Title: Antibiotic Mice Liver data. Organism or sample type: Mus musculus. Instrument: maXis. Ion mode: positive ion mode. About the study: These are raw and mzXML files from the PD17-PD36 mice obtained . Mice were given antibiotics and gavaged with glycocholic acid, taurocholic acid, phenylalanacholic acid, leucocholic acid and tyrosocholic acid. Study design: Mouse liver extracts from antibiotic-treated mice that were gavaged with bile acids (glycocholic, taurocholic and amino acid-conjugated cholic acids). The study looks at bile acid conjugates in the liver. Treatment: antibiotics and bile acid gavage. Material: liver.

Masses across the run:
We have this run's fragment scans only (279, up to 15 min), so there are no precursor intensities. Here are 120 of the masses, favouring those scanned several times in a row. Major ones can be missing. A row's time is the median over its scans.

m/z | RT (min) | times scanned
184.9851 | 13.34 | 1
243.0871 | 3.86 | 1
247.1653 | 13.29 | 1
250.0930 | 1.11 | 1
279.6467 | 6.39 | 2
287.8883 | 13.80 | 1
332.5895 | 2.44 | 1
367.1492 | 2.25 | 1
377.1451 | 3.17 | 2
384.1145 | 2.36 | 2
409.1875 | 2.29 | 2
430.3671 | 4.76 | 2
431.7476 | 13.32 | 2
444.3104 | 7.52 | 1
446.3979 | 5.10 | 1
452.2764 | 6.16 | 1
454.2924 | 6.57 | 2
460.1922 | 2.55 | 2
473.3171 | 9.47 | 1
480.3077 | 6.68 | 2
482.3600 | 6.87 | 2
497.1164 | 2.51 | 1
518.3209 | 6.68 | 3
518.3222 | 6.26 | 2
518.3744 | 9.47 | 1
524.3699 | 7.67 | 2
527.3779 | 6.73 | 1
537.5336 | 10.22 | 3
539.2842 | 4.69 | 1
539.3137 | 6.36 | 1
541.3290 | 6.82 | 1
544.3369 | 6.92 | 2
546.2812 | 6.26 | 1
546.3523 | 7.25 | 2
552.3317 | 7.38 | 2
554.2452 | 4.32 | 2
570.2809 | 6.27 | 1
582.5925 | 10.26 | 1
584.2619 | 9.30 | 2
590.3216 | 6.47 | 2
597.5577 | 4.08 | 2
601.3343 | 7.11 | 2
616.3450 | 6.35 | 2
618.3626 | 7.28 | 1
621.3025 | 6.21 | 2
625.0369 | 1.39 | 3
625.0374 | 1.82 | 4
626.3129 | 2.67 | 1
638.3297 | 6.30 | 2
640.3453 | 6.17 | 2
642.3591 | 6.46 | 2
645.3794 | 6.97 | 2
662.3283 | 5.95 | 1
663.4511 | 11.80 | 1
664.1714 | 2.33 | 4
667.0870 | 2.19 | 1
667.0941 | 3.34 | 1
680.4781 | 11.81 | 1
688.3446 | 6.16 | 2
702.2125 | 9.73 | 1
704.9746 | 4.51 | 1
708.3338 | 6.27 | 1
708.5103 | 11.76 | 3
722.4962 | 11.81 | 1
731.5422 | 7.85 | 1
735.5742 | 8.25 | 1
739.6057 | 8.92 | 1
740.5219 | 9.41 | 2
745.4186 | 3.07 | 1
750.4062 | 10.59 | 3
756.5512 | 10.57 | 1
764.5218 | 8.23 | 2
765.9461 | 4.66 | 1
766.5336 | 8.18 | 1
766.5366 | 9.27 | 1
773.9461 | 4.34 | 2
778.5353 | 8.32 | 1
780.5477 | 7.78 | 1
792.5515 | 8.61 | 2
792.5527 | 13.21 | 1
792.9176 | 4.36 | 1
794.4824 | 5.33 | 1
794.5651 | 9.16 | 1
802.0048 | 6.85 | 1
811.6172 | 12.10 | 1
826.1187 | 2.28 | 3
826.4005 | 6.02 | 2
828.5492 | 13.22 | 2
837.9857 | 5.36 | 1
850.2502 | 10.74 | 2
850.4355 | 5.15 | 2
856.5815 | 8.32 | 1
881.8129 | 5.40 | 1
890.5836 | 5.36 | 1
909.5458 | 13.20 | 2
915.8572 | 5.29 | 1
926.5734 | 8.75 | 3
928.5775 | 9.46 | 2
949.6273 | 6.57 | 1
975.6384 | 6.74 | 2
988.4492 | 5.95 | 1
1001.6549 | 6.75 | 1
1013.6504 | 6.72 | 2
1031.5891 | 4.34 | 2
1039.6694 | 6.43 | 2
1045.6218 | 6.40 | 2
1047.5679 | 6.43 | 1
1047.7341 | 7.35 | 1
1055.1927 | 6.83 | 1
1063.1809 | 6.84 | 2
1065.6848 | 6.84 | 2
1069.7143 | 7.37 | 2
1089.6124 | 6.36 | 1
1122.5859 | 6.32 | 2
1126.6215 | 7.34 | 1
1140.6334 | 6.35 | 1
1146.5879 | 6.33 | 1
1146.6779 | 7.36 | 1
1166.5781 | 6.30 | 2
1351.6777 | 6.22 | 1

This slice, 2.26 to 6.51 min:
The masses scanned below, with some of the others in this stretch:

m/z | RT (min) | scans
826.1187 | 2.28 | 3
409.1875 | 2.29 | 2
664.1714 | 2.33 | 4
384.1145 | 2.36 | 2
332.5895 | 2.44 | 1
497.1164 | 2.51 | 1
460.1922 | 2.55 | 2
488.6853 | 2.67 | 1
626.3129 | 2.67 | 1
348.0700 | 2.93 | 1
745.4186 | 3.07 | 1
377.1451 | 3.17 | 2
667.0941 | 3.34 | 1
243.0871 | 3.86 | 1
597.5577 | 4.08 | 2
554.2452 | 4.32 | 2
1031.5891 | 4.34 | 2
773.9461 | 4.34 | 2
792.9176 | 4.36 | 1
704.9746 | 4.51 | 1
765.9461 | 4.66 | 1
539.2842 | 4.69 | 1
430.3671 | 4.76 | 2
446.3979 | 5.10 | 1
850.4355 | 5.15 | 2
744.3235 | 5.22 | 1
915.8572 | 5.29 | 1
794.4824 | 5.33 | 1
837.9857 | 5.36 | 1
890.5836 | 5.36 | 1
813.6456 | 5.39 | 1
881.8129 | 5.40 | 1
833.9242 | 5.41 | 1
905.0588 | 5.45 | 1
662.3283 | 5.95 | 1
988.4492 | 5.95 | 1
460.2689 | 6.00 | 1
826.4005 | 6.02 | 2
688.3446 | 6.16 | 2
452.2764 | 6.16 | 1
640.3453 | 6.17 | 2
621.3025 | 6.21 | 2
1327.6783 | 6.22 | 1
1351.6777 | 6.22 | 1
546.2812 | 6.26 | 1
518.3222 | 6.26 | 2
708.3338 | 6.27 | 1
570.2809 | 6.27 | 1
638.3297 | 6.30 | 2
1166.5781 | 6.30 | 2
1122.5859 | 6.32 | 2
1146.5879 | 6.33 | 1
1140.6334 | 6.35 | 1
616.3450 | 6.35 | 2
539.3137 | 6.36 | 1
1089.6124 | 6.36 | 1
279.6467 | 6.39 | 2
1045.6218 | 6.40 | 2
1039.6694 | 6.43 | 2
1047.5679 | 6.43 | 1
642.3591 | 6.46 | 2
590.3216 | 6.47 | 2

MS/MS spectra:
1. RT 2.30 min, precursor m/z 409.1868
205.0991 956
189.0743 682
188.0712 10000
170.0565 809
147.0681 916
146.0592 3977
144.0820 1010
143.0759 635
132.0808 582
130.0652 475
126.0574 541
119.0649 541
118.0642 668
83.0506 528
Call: Composition C22H25N4O4+; not identified further. This ion alone may not settle the call.

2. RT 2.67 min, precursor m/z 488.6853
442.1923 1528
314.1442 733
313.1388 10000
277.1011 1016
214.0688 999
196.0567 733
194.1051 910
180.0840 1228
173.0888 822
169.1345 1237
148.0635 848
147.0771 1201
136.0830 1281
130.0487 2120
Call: Small ions: 130.0487 C5H8NO3+.

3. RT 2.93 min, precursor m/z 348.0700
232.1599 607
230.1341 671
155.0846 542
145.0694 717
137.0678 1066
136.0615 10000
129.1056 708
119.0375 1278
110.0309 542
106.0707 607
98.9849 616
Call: Ion C10H15N5O7P+, likely [M+H]+ of C10H14N5O7P; structure open.
Ranked candidates for C10H14N5O7P [M+H]+: 0.28 2'-Adenylic acid, Nc1ncnc2c1ncn2C1OC(CO)C(O)C1OP(=O)(O)O | 0.06 3'-AMP, Nc1ncnc2c1ncn2C1OC(CO)C(OP(=O)(O)O)C1O | 0.04 adenosine 5'-monophosphate, Nc1ncnc2c1ncn2C1OC(COP(=O)(O)O)C(O)C1O | 0.62 other
Assigned peaks: 136.0615 C5H6N5+

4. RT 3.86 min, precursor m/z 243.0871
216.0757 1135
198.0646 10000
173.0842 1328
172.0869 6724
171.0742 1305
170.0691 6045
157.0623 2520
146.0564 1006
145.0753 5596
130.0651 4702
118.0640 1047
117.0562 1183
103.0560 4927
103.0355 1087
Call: [M+H]+ of C12H10N4O2, probably lumichrome, Cc1cc2nc3[nH]c(=O)[nH]c(=O)c3nc2cc1C. Likely class: Pteridines and derivatives.
Ranked candidates for C12H10N4O2 [M+H]+: 0.89 lumichrome, Cc1cc2nc3[nH]c(=O)[nH]c(=O)c3nc2cc1C | 0.11 other
Assigned peaks: 117.0562 C8H7N+• | 118.0640 C8H8N+ | 130.0651 C9H8N+ | 145.0753 C9H9N2+ | 157.0623 C9H7N3+• | 172.0869 C10H10N3+ | 198.0646 C11H8N3O+ | 216.0757 C11H10N3O2+

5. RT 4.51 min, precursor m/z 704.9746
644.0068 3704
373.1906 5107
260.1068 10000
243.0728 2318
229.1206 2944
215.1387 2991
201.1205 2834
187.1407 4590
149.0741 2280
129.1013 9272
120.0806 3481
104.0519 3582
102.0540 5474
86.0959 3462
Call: Small ions: 120.0806 C8H10N+, 102.0540 C4H8NO2+, 86.0959 C5H12N+. Often a marker: 120.0806 (phenylalanine immonium), 86.0959 (leucine or isoleucine immonium); isomers are possible.

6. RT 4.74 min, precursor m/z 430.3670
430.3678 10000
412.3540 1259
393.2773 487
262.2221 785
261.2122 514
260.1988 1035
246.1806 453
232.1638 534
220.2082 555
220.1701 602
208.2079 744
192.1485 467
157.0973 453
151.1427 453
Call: Best ion formula, uncertain: C28H48NO2+.

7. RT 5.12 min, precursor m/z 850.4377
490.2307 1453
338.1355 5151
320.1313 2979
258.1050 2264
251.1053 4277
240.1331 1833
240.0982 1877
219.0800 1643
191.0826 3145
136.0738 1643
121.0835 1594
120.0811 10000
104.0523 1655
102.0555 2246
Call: Small ions: 120.0811 C8H10N+, 102.0555 C4H8NO2+. Often a marker: 120.0811 (phenylalanine immonium); isomers are possible.

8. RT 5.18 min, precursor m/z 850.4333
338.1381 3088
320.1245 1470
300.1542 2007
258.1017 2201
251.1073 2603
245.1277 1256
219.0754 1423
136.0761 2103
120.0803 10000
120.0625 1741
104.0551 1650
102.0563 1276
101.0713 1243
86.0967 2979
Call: Small ions: 136.0761 C8H10NO+, 120.0803 C8H10N+, 101.0713 C4H9N2O+, 86.0967 C5H12N+. Often a marker: 136.0761 (tyrosine immonium), 120.0803 (phenylalanine immonium), 86.0967 (leucine or isoleucine immonium); isomers are possible.

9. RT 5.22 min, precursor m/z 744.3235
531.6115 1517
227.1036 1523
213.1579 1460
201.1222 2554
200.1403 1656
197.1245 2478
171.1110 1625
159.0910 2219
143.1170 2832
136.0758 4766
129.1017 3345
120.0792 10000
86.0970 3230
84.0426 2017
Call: Best ion formula, uncertain: C39H46N5O10+.
Assigned peaks: 86.0970 C5H12N+ | 129.1017 C6H13N2O+ | 136.0758 C8H10NO+ | 143.1170 C7H15N2O+ | 159.0910 C10H11N2+ | 197.1245 C5H17N4O4+ | 201.1222 C9H17N2O3+ | 227.1036 C13H13N3O+•

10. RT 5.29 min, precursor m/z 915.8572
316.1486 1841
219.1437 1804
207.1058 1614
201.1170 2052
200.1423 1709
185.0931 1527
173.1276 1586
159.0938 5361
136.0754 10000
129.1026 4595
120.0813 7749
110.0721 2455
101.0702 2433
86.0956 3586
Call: Small ions: 136.0754 C8H10NO+, 129.1026 C6H13N2O+, 101.0702 C4H9N2O+, 86.0956 C5H12N+. Often a marker: 136.0754 (tyrosine immonium), 86.0956 (leucine or isoleucine immonium); isomers are possible.

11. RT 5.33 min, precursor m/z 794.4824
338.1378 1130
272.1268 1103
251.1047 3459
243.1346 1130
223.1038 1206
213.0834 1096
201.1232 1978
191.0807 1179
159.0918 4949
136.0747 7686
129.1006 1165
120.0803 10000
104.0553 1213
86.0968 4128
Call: Small ions: 120.0803 C8H10N+, 86.0968 C5H12N+. Often a marker: 120.0803 (phenylalanine immonium), 86.0968 (leucine or isoleucine immonium); isomers are possible.

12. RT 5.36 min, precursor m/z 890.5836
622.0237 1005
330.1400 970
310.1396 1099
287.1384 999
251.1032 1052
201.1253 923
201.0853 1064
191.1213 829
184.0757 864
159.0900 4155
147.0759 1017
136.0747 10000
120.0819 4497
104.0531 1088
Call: Small ions: 147.0759 C5H11N2O3+.

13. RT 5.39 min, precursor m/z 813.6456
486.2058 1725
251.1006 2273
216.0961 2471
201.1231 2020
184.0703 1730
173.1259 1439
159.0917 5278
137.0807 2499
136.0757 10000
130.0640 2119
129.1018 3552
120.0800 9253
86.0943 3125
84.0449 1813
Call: Tentatively the lipid PC O-38:4 (C46H86NO7P, [M+NH4]+).
Assigned peaks: 84.0449 C4H6NO+ | 120.0800 C8H10N+ | 129.1018 C6H13N2O+ | 130.0640 C9H8N+ | 136.0757 C8H10NO+ | 159.0917 C10H11N2+ | 201.1231 C9H17N2O3+ | 251.1006 C12H15N2O4+

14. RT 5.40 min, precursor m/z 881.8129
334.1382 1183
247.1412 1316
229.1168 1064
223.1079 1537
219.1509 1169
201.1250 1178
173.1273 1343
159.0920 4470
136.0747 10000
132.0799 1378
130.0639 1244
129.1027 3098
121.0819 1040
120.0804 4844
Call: Small ions: 132.0799 C9H10N+, 130.0639 C9H8N+, 129.1027 C6H13N2O+, 120.0804 C8H10N+. Often a marker: 120.0804 (phenylalanine immonium); isomers are possible.

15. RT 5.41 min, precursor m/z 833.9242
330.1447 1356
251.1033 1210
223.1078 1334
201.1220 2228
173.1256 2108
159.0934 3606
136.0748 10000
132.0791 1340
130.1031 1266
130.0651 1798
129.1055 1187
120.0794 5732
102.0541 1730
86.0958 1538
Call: Small ions: 130.0651 C9H8N+, 102.0541 C4H8NO2+, 86.0958 C5H12N+. Often a marker: 130.0651 (indole methylene), 86.0958 (leucine or isoleucine immonium); isomers are possible.

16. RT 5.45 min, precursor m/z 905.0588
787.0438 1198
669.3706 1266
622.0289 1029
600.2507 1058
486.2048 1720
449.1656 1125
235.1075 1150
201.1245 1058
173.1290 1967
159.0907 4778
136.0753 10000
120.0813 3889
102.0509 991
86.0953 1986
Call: Small ions: 159.0907 C10H11N2+, 136.0753 C8H10NO+. Often a marker: 159.0907 (tryptophan immonium), 136.0753 (tyrosine immonium); isomers are possible.

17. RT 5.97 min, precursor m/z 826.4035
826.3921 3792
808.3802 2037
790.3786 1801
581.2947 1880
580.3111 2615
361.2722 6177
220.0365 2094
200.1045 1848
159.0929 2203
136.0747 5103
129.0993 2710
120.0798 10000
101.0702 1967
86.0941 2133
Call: Losses from the precursor: 2 H2O to 790.3786. Small ions: 120.0798 C8H10N+, 101.0702 C4H9N2O+. Often a marker: 120.0798 (phenylalanine immonium); isomers are possible.

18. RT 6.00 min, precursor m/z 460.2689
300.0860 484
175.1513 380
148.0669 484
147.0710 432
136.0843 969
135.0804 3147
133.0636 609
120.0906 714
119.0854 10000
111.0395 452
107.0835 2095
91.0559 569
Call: Small ions: 135.0804 C9H11O+, 119.0854 C9H11+.

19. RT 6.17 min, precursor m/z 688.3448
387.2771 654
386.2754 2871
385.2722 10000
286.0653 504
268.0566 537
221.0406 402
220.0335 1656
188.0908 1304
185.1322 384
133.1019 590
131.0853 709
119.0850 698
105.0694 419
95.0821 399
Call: Best ion formula, uncertain: C33H55NO12P+.
Ranked candidates for C33H54NO12P [M+H]+: 0.33 CCC=CCC=CCC=CCC=CCC=CCC=CCCC(=O)OC(CO)COP(=O)(O)OCCNCC1(O)OCC(O)C(O)C1O | 0.14 CCC=CCC=CCC=CCC=CCC=CCC=CCCC(=O)OCC(O)COP(=O)(O)OCCNCC1(O)OCC(O)C(O)C1O | 0.53 other
Assigned peaks: 105.0694 C8H9+ | 119.0850 C9H11+ | 131.0853 C10H11+ | 188.0908 C8H14NO4+ | 221.0406 C4H14O8P+ | 268.0566 C8H15NO7P+

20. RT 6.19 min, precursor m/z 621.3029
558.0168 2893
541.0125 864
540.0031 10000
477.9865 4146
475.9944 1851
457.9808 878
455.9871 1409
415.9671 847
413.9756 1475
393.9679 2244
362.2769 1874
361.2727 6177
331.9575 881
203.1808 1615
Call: Composition C29H50O12P+; not identified further. Some main peaks are unassigned, so the spectrum may be mixed.

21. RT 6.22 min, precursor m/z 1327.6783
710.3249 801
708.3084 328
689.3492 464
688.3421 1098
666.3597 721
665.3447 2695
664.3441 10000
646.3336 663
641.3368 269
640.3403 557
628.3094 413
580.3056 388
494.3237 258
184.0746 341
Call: Best ion formula, uncertain: C62H109N2O24P2+. This ion alone may not settle the call. Some main peaks are unassigned, so the spectrum may be mixed.

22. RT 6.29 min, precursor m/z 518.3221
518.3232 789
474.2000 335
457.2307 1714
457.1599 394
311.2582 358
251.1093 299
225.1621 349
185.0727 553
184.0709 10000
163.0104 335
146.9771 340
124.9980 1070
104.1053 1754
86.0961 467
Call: Composition C26H49NO7P+; not identified further. A better scan would help confirm this.

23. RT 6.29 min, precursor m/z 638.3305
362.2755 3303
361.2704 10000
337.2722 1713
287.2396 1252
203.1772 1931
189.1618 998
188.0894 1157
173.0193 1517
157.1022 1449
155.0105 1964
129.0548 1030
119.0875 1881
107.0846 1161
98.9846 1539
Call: Best ion formula, uncertain: C29H53NO12P+. This ion alone may not settle the call.

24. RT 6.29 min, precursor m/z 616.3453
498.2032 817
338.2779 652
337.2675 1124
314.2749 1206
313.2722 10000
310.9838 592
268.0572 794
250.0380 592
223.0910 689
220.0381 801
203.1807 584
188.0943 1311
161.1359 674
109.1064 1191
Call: Best ion formula, uncertain: C27H55NO12P+. Likely class: Glycerophospholipids.
Assigned peaks: 268.0572 C8H15NO7P+ | 313.2722 C19H37O3+

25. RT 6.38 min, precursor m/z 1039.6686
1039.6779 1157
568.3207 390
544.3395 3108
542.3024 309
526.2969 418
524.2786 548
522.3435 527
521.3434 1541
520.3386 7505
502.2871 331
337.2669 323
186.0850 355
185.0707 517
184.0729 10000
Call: Best ion formula, uncertain: C52H101N2O14P2+. Some main peaks are unassigned, so the spectrum may be mixed.

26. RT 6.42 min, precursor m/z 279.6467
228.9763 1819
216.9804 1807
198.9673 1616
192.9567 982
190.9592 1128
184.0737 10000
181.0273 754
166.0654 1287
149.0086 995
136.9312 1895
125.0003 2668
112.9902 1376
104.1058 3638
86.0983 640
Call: No annotation.

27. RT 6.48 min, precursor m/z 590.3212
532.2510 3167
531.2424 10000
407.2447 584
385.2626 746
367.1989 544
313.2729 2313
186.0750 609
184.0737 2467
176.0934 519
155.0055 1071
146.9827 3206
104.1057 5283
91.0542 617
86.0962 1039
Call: Best ion formula, uncertain: C30H50NNaO7P+. The call may need more than this one scan.

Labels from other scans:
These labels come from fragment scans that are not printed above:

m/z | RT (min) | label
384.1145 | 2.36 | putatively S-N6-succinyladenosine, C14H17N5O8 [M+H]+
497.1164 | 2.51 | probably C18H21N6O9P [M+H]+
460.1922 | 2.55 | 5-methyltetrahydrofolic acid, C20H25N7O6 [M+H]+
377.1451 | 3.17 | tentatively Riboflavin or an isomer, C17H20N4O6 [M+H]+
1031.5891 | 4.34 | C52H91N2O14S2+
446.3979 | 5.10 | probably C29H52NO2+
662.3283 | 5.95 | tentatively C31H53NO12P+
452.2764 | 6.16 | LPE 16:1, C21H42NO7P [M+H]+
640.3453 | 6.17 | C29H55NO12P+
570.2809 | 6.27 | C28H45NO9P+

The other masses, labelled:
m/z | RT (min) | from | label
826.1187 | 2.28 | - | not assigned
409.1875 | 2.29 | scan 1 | probably C22H25N4O4+
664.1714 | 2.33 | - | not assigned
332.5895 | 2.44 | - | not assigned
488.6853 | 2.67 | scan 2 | not assigned
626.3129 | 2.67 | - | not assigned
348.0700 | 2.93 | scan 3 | probably C10H14N5O7P [M+H]+
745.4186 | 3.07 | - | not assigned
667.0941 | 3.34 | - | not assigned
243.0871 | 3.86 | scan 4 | likely lumichrome, C12H10N4O2 [M+H]+
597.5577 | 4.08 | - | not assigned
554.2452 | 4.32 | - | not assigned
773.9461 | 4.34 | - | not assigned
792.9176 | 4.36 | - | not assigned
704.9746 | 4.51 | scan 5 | not assigned
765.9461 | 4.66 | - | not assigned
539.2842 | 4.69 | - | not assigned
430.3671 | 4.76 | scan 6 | tentatively C28H48NO2+
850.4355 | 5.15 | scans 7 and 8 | not assigned
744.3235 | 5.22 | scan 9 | tentatively C39H46N5O10+
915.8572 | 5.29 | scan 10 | not assigned
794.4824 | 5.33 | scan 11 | not assigned
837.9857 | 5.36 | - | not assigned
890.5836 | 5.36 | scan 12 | not assigned
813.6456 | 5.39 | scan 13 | tentatively PC O-38:4, C46H86NO7P [M+NH4]+
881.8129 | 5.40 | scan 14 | not assigned
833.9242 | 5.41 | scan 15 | not assigned
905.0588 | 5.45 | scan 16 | not assigned
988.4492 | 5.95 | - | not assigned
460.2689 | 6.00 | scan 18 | not assigned
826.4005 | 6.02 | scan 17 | not assigned
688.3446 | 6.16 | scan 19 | tentatively C33H55NO12P+
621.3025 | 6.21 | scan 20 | probably C29H50O12P+ (the spectrum may be mixed)
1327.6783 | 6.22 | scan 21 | tentatively C62H109N2O24P2+ (the spectrum may be mixed)
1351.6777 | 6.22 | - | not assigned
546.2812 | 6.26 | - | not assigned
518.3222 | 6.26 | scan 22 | probably C26H49NO7P+
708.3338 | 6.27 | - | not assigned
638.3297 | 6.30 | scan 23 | tentatively C29H53NO12P+
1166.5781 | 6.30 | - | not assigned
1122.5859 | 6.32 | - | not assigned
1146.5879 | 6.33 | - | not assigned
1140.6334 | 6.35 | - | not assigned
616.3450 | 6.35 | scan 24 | tentatively C27H55NO12P+
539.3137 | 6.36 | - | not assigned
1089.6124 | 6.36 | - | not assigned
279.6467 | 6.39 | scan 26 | not assigned
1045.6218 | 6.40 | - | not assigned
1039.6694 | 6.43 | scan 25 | tentatively C52H101N2O14P2+ (the spectrum may be mixed)
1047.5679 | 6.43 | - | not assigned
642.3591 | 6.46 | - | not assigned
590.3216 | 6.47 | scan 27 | tentatively C30H50NNaO7P+